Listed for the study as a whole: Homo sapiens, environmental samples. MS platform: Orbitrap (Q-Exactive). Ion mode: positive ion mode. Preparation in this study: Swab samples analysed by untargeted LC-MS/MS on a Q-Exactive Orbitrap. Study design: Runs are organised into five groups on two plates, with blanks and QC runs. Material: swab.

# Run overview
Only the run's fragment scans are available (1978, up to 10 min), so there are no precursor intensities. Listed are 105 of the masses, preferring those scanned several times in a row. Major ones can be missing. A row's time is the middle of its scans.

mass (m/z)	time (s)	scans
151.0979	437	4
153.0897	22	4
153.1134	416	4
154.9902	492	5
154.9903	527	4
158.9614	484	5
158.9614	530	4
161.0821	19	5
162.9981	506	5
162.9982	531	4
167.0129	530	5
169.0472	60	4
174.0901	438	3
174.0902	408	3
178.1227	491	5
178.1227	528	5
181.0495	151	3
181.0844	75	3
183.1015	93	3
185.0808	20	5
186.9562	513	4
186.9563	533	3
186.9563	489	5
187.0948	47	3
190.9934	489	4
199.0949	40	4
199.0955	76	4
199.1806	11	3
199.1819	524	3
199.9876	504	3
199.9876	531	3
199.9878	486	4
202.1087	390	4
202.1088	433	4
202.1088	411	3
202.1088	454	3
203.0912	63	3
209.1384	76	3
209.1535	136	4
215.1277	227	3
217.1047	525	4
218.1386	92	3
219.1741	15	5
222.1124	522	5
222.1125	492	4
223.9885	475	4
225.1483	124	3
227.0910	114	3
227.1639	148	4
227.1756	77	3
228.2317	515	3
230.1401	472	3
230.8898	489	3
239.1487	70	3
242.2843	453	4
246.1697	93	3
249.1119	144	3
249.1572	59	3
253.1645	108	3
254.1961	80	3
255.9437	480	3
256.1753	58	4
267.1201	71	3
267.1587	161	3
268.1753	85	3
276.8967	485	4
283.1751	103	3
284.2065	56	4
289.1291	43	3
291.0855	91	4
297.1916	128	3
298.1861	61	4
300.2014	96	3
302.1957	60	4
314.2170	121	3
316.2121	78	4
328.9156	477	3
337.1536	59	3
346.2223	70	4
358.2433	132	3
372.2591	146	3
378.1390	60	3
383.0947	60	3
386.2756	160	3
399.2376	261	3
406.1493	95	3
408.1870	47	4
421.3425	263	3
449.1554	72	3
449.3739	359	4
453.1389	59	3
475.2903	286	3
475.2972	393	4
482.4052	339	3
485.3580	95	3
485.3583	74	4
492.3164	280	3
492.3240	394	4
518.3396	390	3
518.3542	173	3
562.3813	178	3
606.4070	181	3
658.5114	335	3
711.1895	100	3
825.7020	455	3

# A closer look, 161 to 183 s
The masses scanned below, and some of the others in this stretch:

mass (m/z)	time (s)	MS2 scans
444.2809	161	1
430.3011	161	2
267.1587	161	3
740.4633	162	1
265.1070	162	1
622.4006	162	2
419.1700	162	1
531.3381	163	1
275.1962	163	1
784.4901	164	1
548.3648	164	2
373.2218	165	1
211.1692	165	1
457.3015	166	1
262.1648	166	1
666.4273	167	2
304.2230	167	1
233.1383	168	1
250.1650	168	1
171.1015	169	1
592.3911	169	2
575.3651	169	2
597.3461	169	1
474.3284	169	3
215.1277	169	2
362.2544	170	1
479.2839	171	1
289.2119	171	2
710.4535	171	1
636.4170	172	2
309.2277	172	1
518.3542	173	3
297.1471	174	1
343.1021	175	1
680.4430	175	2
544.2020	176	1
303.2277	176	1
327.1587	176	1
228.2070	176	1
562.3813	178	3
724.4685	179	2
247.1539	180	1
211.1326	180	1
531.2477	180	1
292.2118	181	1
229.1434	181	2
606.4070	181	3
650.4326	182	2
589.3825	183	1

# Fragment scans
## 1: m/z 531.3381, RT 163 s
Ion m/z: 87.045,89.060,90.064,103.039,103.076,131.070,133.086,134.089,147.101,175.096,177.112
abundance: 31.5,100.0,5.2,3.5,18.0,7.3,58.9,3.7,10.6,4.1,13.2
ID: Composition C24H51O12+; not identified further. Estimated probability 0.99.
Peaks:
- 175.096 C8H15O4+
- 147.101 C7H15O3+
- 131.070 C6H11O3+
- 103.076 C5H11O2+
- 89.060 C4H9O2+
- 87.045 C4H7O2+

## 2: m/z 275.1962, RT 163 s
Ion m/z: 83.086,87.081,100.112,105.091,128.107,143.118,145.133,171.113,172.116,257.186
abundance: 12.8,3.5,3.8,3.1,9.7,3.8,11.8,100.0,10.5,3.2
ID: Likely formula C13H26N2O4 ([M+H]+, ion C13H27N2O4+). Estimated probability 0.99. Likely class: Carboxylic acids and derivatives.
Peaks:
- 171.113 C8H15N2O2+ (loss of C5H12O2)
- 145.133 C7H17N2O+ (loss of C6H10O3)
- 128.107 C7H14NO+ (loss of C6H13NO3)
- 83.086 C6H11+ (loss of C7H16N2O4)
Ranked candidates for C13H26N2O4 [M+H]+:
- CC(C)(CO)COC(=O)NCCCCCCNC=O (in silico): 19%
- other: 81%

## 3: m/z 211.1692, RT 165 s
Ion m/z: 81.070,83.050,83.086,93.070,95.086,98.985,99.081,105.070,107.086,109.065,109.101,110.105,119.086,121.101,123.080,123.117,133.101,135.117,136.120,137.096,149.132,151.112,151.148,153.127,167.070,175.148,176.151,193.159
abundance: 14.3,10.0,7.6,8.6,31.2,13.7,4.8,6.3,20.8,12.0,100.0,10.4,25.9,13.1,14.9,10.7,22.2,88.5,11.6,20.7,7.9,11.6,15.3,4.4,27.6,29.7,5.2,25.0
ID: Composition C13H23O2+; not identified further. Estimated probability 1.00.
Peaks:
- 193.159 C13H21O+ (loss of H2O)
- 175.148 C13H19+ (loss of 2 H2O)
- 153.127 C10H17O+ (loss of C3H6O)
- 151.148 C11H19+ (loss of C2H4O2)
- 151.112 C10H15O+ (loss of C3H8O)
- 149.132 C11H17+ (loss of C2H6O2)
- 137.096 C9H13O+ (loss of C4H10O)
- 135.117 C10H15+ (loss of C3H8O2)
- 123.117 C9H15+ (loss of C4H8O2)
- 123.080 C8H11O+ (loss of C5H12O)
- 121.101 C9H13+ (loss of C4H10O2)
- 109.101 C8H13+ (loss of C5H10O2)
- 109.065 C7H9O+ (loss of C6H14O)
- 107.086 C8H11+ (loss of C5H12O2)
- 105.070 C8H9+
- 99.081 C6H11O+ (loss of C7H12O)
- 95.086 C7H11+ (loss of C6H12O2)
- 93.070 C7H9+ (loss of C6H14O2)
- 83.086 C6H11+ (loss of C7H12O2)
- 83.050 C5H7O+ (loss of C8H16O)
- 81.070 C6H9+ (loss of C7H14O2)

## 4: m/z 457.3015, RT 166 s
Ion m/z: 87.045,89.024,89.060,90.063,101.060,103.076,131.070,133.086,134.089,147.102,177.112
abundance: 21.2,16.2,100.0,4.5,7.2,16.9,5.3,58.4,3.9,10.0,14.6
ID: Composition C21H45O10+; not identified further. Estimated probability 0.98. Likely class: Organooxygen compounds.
Peaks:
- 147.102 C7H15O3+
- 131.070 C6H11O3+
- 103.076 C5H11O2+
- 101.060 C5H9O2+
- 89.060 C4H9O2+
- 89.024 C3H5O3+
- 87.045 C4H7O2+

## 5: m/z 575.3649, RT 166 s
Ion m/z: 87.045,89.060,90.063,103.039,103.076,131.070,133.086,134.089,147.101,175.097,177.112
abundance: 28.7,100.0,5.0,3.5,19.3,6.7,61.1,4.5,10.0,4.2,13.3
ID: [M+H]+ of C26H54O13; a weak lead is OCCOCCOCCOCCOCCOCCCCOCCOCCOCCOCCOCCOCCO or something close to it. Estimated probability 0.51. Likely class: Organooxygen compounds.
Peaks:
- 175.097 C8H15O4+
- 147.101 C7H15O3+
- 131.070 C6H11O3+
- 103.076 C5H11O2+
- 89.060 C4H9O2+
- 87.045 C4H7O2+

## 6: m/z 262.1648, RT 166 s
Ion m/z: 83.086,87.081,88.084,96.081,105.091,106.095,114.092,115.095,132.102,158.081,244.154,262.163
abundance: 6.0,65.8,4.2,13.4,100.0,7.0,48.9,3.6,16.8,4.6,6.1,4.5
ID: Likely formula C12H23NO5 ([M+H]+, ion C12H24NO5+). Estimated probability 0.99.
Peaks:
- 262.163 precursor
- 244.154 C12H22NO4+ (loss of H2O)
- 158.081 C7H12NO3+ (loss of C5H12O2)
- 132.102 C6H14NO2+ (loss of C6H10O3)
- 114.092 C6H12NO+ (loss of C6H12O4)
- 105.091 C5H13O2+ (loss of C7H11NO3)
- 96.081 C6H10N+ (loss of C6H14O5)
- 87.081 C5H11O+ (loss of C7H13NO4)
- 83.086 C6H11+ (loss of C6H13NO5)
Ranked candidates for C12H23NO5 [M+H]+:
- CC(C)(CO)COC(=O)NCCCCCC(=O)O (in silico): 13%
- 6-[(2,4-dihydroxy-3,3-dimethylbutanoyl)amino]hexanoic acid, CC(C)(CO)C(O)C(=O)NCCCCCC(=O)O: 12%
- other: 75%

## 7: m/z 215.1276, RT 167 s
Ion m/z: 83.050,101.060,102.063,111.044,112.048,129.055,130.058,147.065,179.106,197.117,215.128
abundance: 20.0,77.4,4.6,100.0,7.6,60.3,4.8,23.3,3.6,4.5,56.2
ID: Composition C11H19O4+; not identified further. May be an in-source fragment. Estimated probability 1.00.
Peaks:
- 215.128 precursor
- 197.117 C11H17O3+ (loss of H2O)
- 147.065 C6H11O4+ (loss of C5H8)
- 129.055 C6H9O3+ (loss of C5H10O)
- 111.044 C6H7O2+ (loss of C5H12O2)
- 101.060 C5H9O2+ (loss of C6H10O2)
- 83.050 C5H7O+ (loss of C6H12O3)

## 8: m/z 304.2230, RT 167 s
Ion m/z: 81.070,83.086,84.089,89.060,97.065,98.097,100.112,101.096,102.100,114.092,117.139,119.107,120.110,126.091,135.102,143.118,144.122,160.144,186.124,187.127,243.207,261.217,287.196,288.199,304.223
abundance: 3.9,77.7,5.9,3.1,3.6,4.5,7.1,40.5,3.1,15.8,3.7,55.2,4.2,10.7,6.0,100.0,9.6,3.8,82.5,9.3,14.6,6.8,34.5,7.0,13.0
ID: Likely formula C14H29N3O4 ([M+H]+, ion C14H30N3O4+). Estimated probability 0.88.
Peaks:
- 304.223 precursor
- 287.196 C14H27N2O4+ (loss of NH3)
- 261.217 C13H29N2O3+ (loss of HNCO)
- 243.207 C13H27N2O2+ (loss of CH3NO2)
- 186.124 C8H16N3O2+ (loss of C6H14O2)
- 143.118 C7H15N2O+ (loss of C7H15NO3)
- 135.102 C6H15O3+ (loss of C8H15N3O)
- 126.091 C7H12NO+ (loss of C7H18N2O3)
- 119.107 C6H15O2+ (loss of C8H15N3O2)
- 114.092 C6H12NO+ (loss of C8H18N2O3)
- 101.096 C6H13O+
- 100.112 C6H14N+
- 98.097 C6H12N+
- 83.086 C6H11+

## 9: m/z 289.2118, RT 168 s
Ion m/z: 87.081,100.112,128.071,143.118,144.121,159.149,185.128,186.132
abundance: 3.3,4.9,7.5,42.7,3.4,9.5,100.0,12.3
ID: Likely formula C14H28N2O4 ([M+H]+, ion C14H29N2O4+). Estimated probability 0.72. Likely class: Carboxylic acids and derivatives.
Peaks:
- 185.128 C9H17N2O2+ (loss of C5H12O2)
- 159.149 C8H19N2O+ (loss of C6H10O3)
- 143.118 C7H15N2O+ (loss of C7H14O3)
- 128.071 C6H10NO2+ (loss of C8H19NO2)
- 100.112 C6H14N+ (loss of C8H15NO4)
Ranked candidates for C14H28N2O4 [M+H]+:
- CCCCCNC(=O)CCNC(=O)C(O)C(C)(C)CO: 8%
- 2-ethoxyethyl N-[5-(propanoylamino)hexyl]carbamate, CCOCCOC(=O)NCCCCC(C)NC(=O)CC: 4%
- other: 88%

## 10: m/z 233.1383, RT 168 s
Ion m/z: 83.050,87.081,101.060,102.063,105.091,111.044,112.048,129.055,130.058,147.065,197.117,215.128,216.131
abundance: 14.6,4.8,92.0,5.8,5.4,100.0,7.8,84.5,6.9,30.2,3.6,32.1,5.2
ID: Likely formula C11H20O5 ([M+H]+, ion C11H21O5+). Estimated probability 1.00. Likely class: Hydroxy acids and derivatives.
Peaks:
- 215.128 C11H19O4+ (loss of H2O)
- 147.065 C6H11O4+ (loss of C5H10O)
- 129.055 C6H9O3+ (loss of C5H12O2)
- 111.044 C6H7O2+
- 105.091 C5H13O2+ (loss of C6H8O3)
- 101.060 C5H9O2+ (loss of C6H12O3)
- 87.081 C5H11O+ (loss of C6H10O4)
- 83.050 C5H7O+ (loss of C6H14O4)
Ranked candidates for C11H20O5 [M+H]+:
- neopentyl glycol adipate, CC(C)(CO)COC(=O)CCCCC(=O)O: 44%
- 6-(3-hydroxypentoxy)-6-oxohexanoic acid, CCC(O)CCOC(=O)CCCCC(=O)O: 4%
- other: 52%

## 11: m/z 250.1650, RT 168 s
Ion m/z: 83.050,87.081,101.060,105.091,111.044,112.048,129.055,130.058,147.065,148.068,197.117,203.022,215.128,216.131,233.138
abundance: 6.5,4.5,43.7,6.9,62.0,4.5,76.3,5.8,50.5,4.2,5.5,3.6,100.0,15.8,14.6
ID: Appears at about the same time as scan 10, and the two masses fit one molecule, C11H20O5, as [M+H]+ there and [M+NH4]+ here. Tentatively neopentyl glycol adipate, CC(C)(CO)COC(=O)CCCCC(=O)O (C11H20O5, [M+NH4]+). Estimated probability 0.63. Likely class: Hydroxy acids and derivatives.
Peaks:
- 215.128 C11H19O4+ (loss of H2O + NH3)
- 197.117 C11H17O3+ (loss of 2 H2O + NH3)
- 147.065 C6H11O4+ (loss of C5H13NO)
- 129.055 C6H9O3+
- 111.044 C6H7O2+
- 105.091 C5H13O2+ (loss of C6H11NO3)
- 101.060 C5H9O2+ (loss of C6H15NO3)
- 87.081 C5H11O+ (loss of C6H13NO4)
- 83.050 C5H7O+
Ranked candidates for C11H20O5 [M+NH4]+:
- neopentyl glycol adipate, CC(C)(CO)COC(=O)CCCCC(=O)O: 63%
- 6-(2-hydroxypentoxy)-6-oxohexanoic acid, CCCC(O)COC(=O)CCCCC(=O)O: 4%
- 6-(3-hydroxypentoxy)-6-oxohexanoic acid, CCC(O)CCOC(=O)CCCCC(=O)O: 4%
- 6-(5-hydroxypentoxy)-6-oxohexanoic acid, O=C(O)CCCCC(=O)OCCCCCO: 3%
- other: 26%

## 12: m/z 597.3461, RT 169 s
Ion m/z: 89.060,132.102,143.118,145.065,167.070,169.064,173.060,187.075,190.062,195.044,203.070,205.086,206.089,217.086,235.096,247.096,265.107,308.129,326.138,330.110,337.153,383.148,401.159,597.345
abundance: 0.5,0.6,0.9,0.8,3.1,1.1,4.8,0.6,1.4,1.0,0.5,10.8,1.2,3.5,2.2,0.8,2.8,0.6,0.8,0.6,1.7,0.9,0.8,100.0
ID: Comes out with scan 5, and together they fit one molecule, C26H54O13, as [M+H]+ there and [M+Na]+ here. So this ion is probably C26H54NaO13+.
Peaks:
- 597.345 precursor
- 265.107 C14H17O5+
- 247.096 C14H15O4+
- 235.096 C13H15O4+
- 217.086 C13H13O3+
- 205.086 C12H13O3+
- 203.070 C12H11O3+
- 195.044 C13H7O2+
- 190.062 C11H10O3+•
- 187.075 C12H11O2+
- 173.060 C11H9O2+
- 169.064 C12H9O+
- 167.070 C9H11O3+
- 145.065 C10H9O+
- 89.060 C4H9O2+

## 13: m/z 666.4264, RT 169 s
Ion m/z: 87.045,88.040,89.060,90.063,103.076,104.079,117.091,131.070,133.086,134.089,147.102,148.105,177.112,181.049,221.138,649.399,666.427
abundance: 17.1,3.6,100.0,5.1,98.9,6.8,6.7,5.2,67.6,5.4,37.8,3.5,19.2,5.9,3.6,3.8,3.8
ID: Likely COCCOCCOCCOCCOCCOCCOCCOCCOCCOCCOCCOCCOCCOCCO (C29H60O15, [M+NH4]+). Estimated probability 0.72. Likely class: Organooxygen compounds.
Peaks:
- 666.427 precursor
- 181.049 C9H9O4+
- 147.102 C7H15O3+ (*CCOCCOCCOC)
- 131.070 C6H11O3+
- 117.091 C6H13O2+
- 103.076 C5H11O2+ (*CCOCCOC)
- 89.060 C4H9O2+
- 87.045 C4H7O2+
Ranked candidates for C29H60O15 [M+NH4]+:
- COCCOCCOCCOCCOCCOCCOCCOCCOCCOCCOCCOCCOCCOCCO: 72%
- other: 28%

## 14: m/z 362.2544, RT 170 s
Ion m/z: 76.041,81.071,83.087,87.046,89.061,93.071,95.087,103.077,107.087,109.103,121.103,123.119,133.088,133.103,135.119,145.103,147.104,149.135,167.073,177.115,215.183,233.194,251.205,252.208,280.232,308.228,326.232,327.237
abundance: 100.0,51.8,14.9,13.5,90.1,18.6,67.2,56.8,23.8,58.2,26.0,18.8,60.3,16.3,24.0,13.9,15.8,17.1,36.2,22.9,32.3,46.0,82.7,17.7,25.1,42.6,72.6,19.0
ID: Composition C18H36NO6+; not identified further. This scan alone may not settle the call. Some main peaks are unassigned, so the spectrum may be mixed.

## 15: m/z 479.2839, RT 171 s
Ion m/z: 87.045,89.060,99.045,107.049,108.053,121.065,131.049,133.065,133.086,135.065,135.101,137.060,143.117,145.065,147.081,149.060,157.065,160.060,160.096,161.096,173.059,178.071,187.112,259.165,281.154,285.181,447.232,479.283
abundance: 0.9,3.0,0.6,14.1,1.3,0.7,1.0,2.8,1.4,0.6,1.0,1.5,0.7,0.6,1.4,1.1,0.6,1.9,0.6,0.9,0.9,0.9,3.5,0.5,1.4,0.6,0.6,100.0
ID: Likely formula C21H44O10 ([M+Na]+, ion C21H44NaO10+). Another ion of the same compound would help confirm this. Estimated probability 0.71.
Peaks:
- 479.283 precursor
- 187.112 C13H15O+
- 173.059 C11H9O2+
- 161.096 C11H13O+
- 157.065 C11H9O+
- 149.060 C9H9O2+
- 147.081 C10H11O+
- 145.065 C10H9O+
- 137.060 C8H9O2+
- 135.101 C6H15O3+
- 133.065 C9H9O+
- 131.049 C9H7O+
- 121.065 C8H9O+
- 107.049 C7H7O+
- 99.045 C5H7O2+
- 89.060 C4H9O2+
- 87.045 C4H7O2+

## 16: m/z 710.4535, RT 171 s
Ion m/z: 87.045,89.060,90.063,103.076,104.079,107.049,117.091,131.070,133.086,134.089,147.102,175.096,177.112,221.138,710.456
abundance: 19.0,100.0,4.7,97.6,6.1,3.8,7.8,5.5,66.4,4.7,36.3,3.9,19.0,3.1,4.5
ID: Tentatively COCCOCCOCCOCCOCCOCCOCCOCCOCCOCCOCCOCCOCCOCCOCCO (C31H64O16, [M+NH4]+). Estimated probability 0.62.
Peaks:
- 710.456 precursor
- 147.102 C7H15O3+
- 131.070 C6H11O3+
- 117.091 C6H13O2+
- 103.076 C5H11O2+
- 89.060 C4H9O2+
- 87.045 C4H7O2+
Ranked candidates for C31H64O16 [M+NH4]+:
- COCCOCCOCCOCCOCCOCCOCCOCCOCCOCCOCCOCCOCCOCCOCCO: 62%
- other: 38%

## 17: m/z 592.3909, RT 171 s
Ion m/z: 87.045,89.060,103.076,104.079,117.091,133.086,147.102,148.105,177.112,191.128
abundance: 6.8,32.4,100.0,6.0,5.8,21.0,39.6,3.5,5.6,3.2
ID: Comes out with scan 5, and the two masses fit one molecule, C26H54O13, as [M+H]+ there and [M+NH4]+ here. Going by this scan only: Tentatively COCCOCCOCCOCCOCCOCCOCCOCCOCCOCCOCCOCCOC (C26H54O13, [M+NH4]+). Estimated probability 0.58.
Peaks:
- 147.102 C7H15O3+
- 117.091 C6H13O2+
- 103.076 C5H11O2+
- 89.060 C4H9O2+
- 87.045 C4H7O2+
Ranked candidates for C26H54O13 [M+NH4]+:
- COCCOCCOCCOCCOCCOCCOCCOCCOCCOCCOCCOCCOC: 58%
- other: 42%

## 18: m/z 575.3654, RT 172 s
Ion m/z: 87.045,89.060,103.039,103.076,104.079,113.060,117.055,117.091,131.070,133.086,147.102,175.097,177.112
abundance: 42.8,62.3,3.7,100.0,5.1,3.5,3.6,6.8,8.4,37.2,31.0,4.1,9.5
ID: Ion formula probably C26H55O13+. Estimated probability 0.89. Likely class: Organooxygen compounds.
Peaks:
- 175.097 C8H15O4+
- 147.102 C7H15O3+
- 131.070 C6H11O3+
- 117.091 C6H13O2+
- 103.076 C5H11O2+
- 89.060 C4H9O2+
- 87.045 C4H7O2+

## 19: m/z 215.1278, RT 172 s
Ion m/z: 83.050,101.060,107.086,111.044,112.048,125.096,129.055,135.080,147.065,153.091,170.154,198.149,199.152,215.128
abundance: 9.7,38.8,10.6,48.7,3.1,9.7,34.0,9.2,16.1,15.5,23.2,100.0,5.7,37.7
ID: Comes out with scan 11, and together they fit one molecule, C11H20O5, as [M+NH4]+ there and [M+H-H2O]+ here. The ion is then C11H19O4+.
Peaks:
- 215.128 precursor
- 153.091 C9H13O2+ (loss of C2H6O2)
- 147.065 C6H11O4+ (loss of C5H8)
- 135.080 C9H11O+
- 129.055 C6H9O3+ (loss of C5H10O)
- 125.096 C8H13O+ (loss of C3H6O3)
- 111.044 C6H7O2+ (loss of C5H12O2)
- 107.086 C8H11+ (loss of C3H8O4)
- 101.060 C5H9O2+ (loss of C6H10O2)
- 83.050 C5H7O+ (loss of C6H12O3)

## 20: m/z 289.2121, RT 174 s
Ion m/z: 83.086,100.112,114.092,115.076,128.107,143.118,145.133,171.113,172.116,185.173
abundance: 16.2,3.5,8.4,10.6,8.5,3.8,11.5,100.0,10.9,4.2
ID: Likely formula C14H28N2O4 ([M+H]+, ion C14H29N2O4+). Estimated probability 0.76.
Peaks:
- 171.113 C8H15N2O2+ (loss of C6H14O2)
- 145.133 C7H17N2O+ (loss of C7H12O3)
- 128.107 C7H14NO+ (loss of C7H15NO3)
- 115.076 C6H11O2+ (loss of C8H18N2O2)
- 114.092 C6H12NO+ (loss of C8H17NO3)
- 83.086 C6H11+

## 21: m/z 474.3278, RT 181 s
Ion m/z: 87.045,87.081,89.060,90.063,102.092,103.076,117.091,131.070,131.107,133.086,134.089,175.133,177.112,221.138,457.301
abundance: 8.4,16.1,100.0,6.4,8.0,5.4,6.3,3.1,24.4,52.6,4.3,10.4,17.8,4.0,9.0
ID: Appears at about the same time as scan 15, and together they fit one molecule, C21H44O10, as [M+Na]+ there and [M+NH4]+ here. The ion is then C21H48NO10+.
Peaks:
- 457.301 C21H45O10+ (loss of NH3)
- 221.138 C10H21O5+
- 175.133 C9H19O3+
- 131.107 C7H15O2+
- 117.091 C6H13O2+
- 103.076 C5H11O2+
- 89.060 C4H9O2+
- 87.081 C5H11O+
- 87.045 C4H7O2+

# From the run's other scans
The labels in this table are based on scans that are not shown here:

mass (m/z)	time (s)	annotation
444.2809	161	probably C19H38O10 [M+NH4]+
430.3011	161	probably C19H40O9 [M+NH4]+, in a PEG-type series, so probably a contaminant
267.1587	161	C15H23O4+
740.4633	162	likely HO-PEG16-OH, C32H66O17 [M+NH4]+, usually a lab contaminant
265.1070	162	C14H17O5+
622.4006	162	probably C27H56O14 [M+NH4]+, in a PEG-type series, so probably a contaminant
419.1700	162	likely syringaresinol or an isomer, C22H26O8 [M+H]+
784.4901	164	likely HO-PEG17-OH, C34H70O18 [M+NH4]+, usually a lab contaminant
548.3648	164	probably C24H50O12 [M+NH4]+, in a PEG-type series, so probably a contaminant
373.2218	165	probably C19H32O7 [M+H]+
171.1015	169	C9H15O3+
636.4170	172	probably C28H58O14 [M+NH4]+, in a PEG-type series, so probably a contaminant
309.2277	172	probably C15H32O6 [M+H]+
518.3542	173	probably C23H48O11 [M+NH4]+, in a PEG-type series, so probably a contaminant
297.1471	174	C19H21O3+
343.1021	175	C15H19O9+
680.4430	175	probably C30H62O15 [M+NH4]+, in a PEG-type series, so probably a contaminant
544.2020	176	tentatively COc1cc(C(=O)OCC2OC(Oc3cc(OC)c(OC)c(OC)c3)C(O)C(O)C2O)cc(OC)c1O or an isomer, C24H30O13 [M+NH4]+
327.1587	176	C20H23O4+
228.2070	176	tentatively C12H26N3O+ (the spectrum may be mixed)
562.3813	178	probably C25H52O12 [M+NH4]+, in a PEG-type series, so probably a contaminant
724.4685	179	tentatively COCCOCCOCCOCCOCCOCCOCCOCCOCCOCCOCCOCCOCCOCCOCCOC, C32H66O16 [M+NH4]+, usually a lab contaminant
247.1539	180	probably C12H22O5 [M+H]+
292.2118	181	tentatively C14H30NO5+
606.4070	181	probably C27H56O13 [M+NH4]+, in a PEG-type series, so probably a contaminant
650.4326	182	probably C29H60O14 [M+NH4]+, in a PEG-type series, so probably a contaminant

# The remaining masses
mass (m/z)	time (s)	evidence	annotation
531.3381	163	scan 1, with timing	probably [M+H]+ of the molecule that gives 548.3648 (C24H50O12), in a PEG-type series, so probably a contaminant
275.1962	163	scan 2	probably C13H26N2O4 [M+H]+
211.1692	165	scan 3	C13H23O2+
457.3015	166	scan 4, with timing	probably [M+H]+ of the molecule that gives 479.2839 (C21H44O10)
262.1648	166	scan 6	probably C12H23NO5 [M+H]+
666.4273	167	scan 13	likely COCCOCCOCCOCCOCCOCCOCCOCCOCCOCCOCCOCCOCCOCCO, C29H60O15 [M+NH4]+, usually a lab contaminant
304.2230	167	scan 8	probably C14H29N3O4 [M+H]+
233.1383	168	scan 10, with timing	probably [M+H]+ of the molecule that gives 250.1650 (tentatively neopentyl glycol adipate), usually a lab contaminant
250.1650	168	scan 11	tentatively neopentyl glycol adipate, C11H20O5 [M+NH4]+, usually a lab contaminant
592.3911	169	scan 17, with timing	tentatively COCCOCCOCCOCCOCCOCCOCCOCCOCCOCCOCCOCCOC, C26H54O13 [M+NH4]+, usually a lab contaminant, though it may just be [M+NH4]+ of the molecule that gives 575.3651 (tentatively OCCOCCOCCOCCOCCOCCCCOCCOCCOCCOCCOCCOCCO or an isomer), usually a lab contaminant
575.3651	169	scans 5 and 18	tentatively OCCOCCOCCOCCOCCOCCCCOCCOCCOCCOCCOCCOCCO or an isomer, C26H54O13 [M+H]+, usually a lab contaminant
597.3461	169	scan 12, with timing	probably [M+Na]+ of the molecule that gives 575.3651 (tentatively OCCOCCOCCOCCOCCOCCCCOCCOCCOCCOCCOCCOCCO or an isomer), usually a lab contaminant
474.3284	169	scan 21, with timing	probably [M+NH4]+ of the molecule that gives 479.2839 (C21H44O10)
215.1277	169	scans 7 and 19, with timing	probably [M+H-H2O]+ of the molecule that gives 250.1650 (tentatively neopentyl glycol adipate), usually a lab contaminant
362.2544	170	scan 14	probably C18H36NO6+ (the spectrum may be mixed)
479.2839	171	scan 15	probably C21H44O10 [M+Na]+
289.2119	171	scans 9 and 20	probably C14H28N2O4 [M+H]+
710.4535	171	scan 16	tentatively COCCOCCOCCOCCOCCOCCOCCOCCOCCOCCOCCOCCOCCOCCOCCO, C31H64O16 [M+NH4]+, usually a lab contaminant
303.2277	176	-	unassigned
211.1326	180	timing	probably [M+H-2H2O]+ of the molecule that gives 247.1539 (C12H22O5)
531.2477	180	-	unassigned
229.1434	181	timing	probably [M+H-H2O]+ of the molecule that gives 247.1539 (C12H22O5)
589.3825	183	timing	probably [M+H]+ of the molecule that gives 606.4070 (C27H56O13), in a PEG-type series, so probably a contaminant

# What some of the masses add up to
- At 164 s, 2 masses probably come from one molecule, C24H50O12, in a PEG-type series, so probably a contaminant: 548.3648 [M+NH4]+ and 531.3381 [M+H]+.
- At 168 s, 3 masses probably come from one molecule, tentatively neopentyl glycol adipate (C11H20O5), usually a lab contaminant: 250.1650 [M+NH4]+, 233.1383 [M+H]+ and 215.1277 [M+H-H2O]+.
- At 169 s, 2 masses probably come from one molecule, tentatively OCCOCCOCCOCCOCCOCCCCOCCOCCOCCOCCOCCOCCO or an isomer (C26H54O13), usually a lab contaminant: 575.3651 [M+H]+ and 597.3461 [M+Na]+.
- At 171 s, 3 masses probably come from one molecule, C21H44O10: 479.2839 [M+Na]+, 457.3015 [M+H]+ and 474.3284 [M+NH4]+.
- At 180 s, 3 masses probably come from one molecule, C12H22O5: 247.1539 [M+H]+, 229.1434 [M+H-H2O]+ and 211.1326 [M+H-2H2O]+.
- At 181 s, 2 masses probably come from one molecule, C27H56O13, in a PEG-type series, so probably a contaminant: 606.4070 [M+NH4]+ and 589.3825 [M+H]+.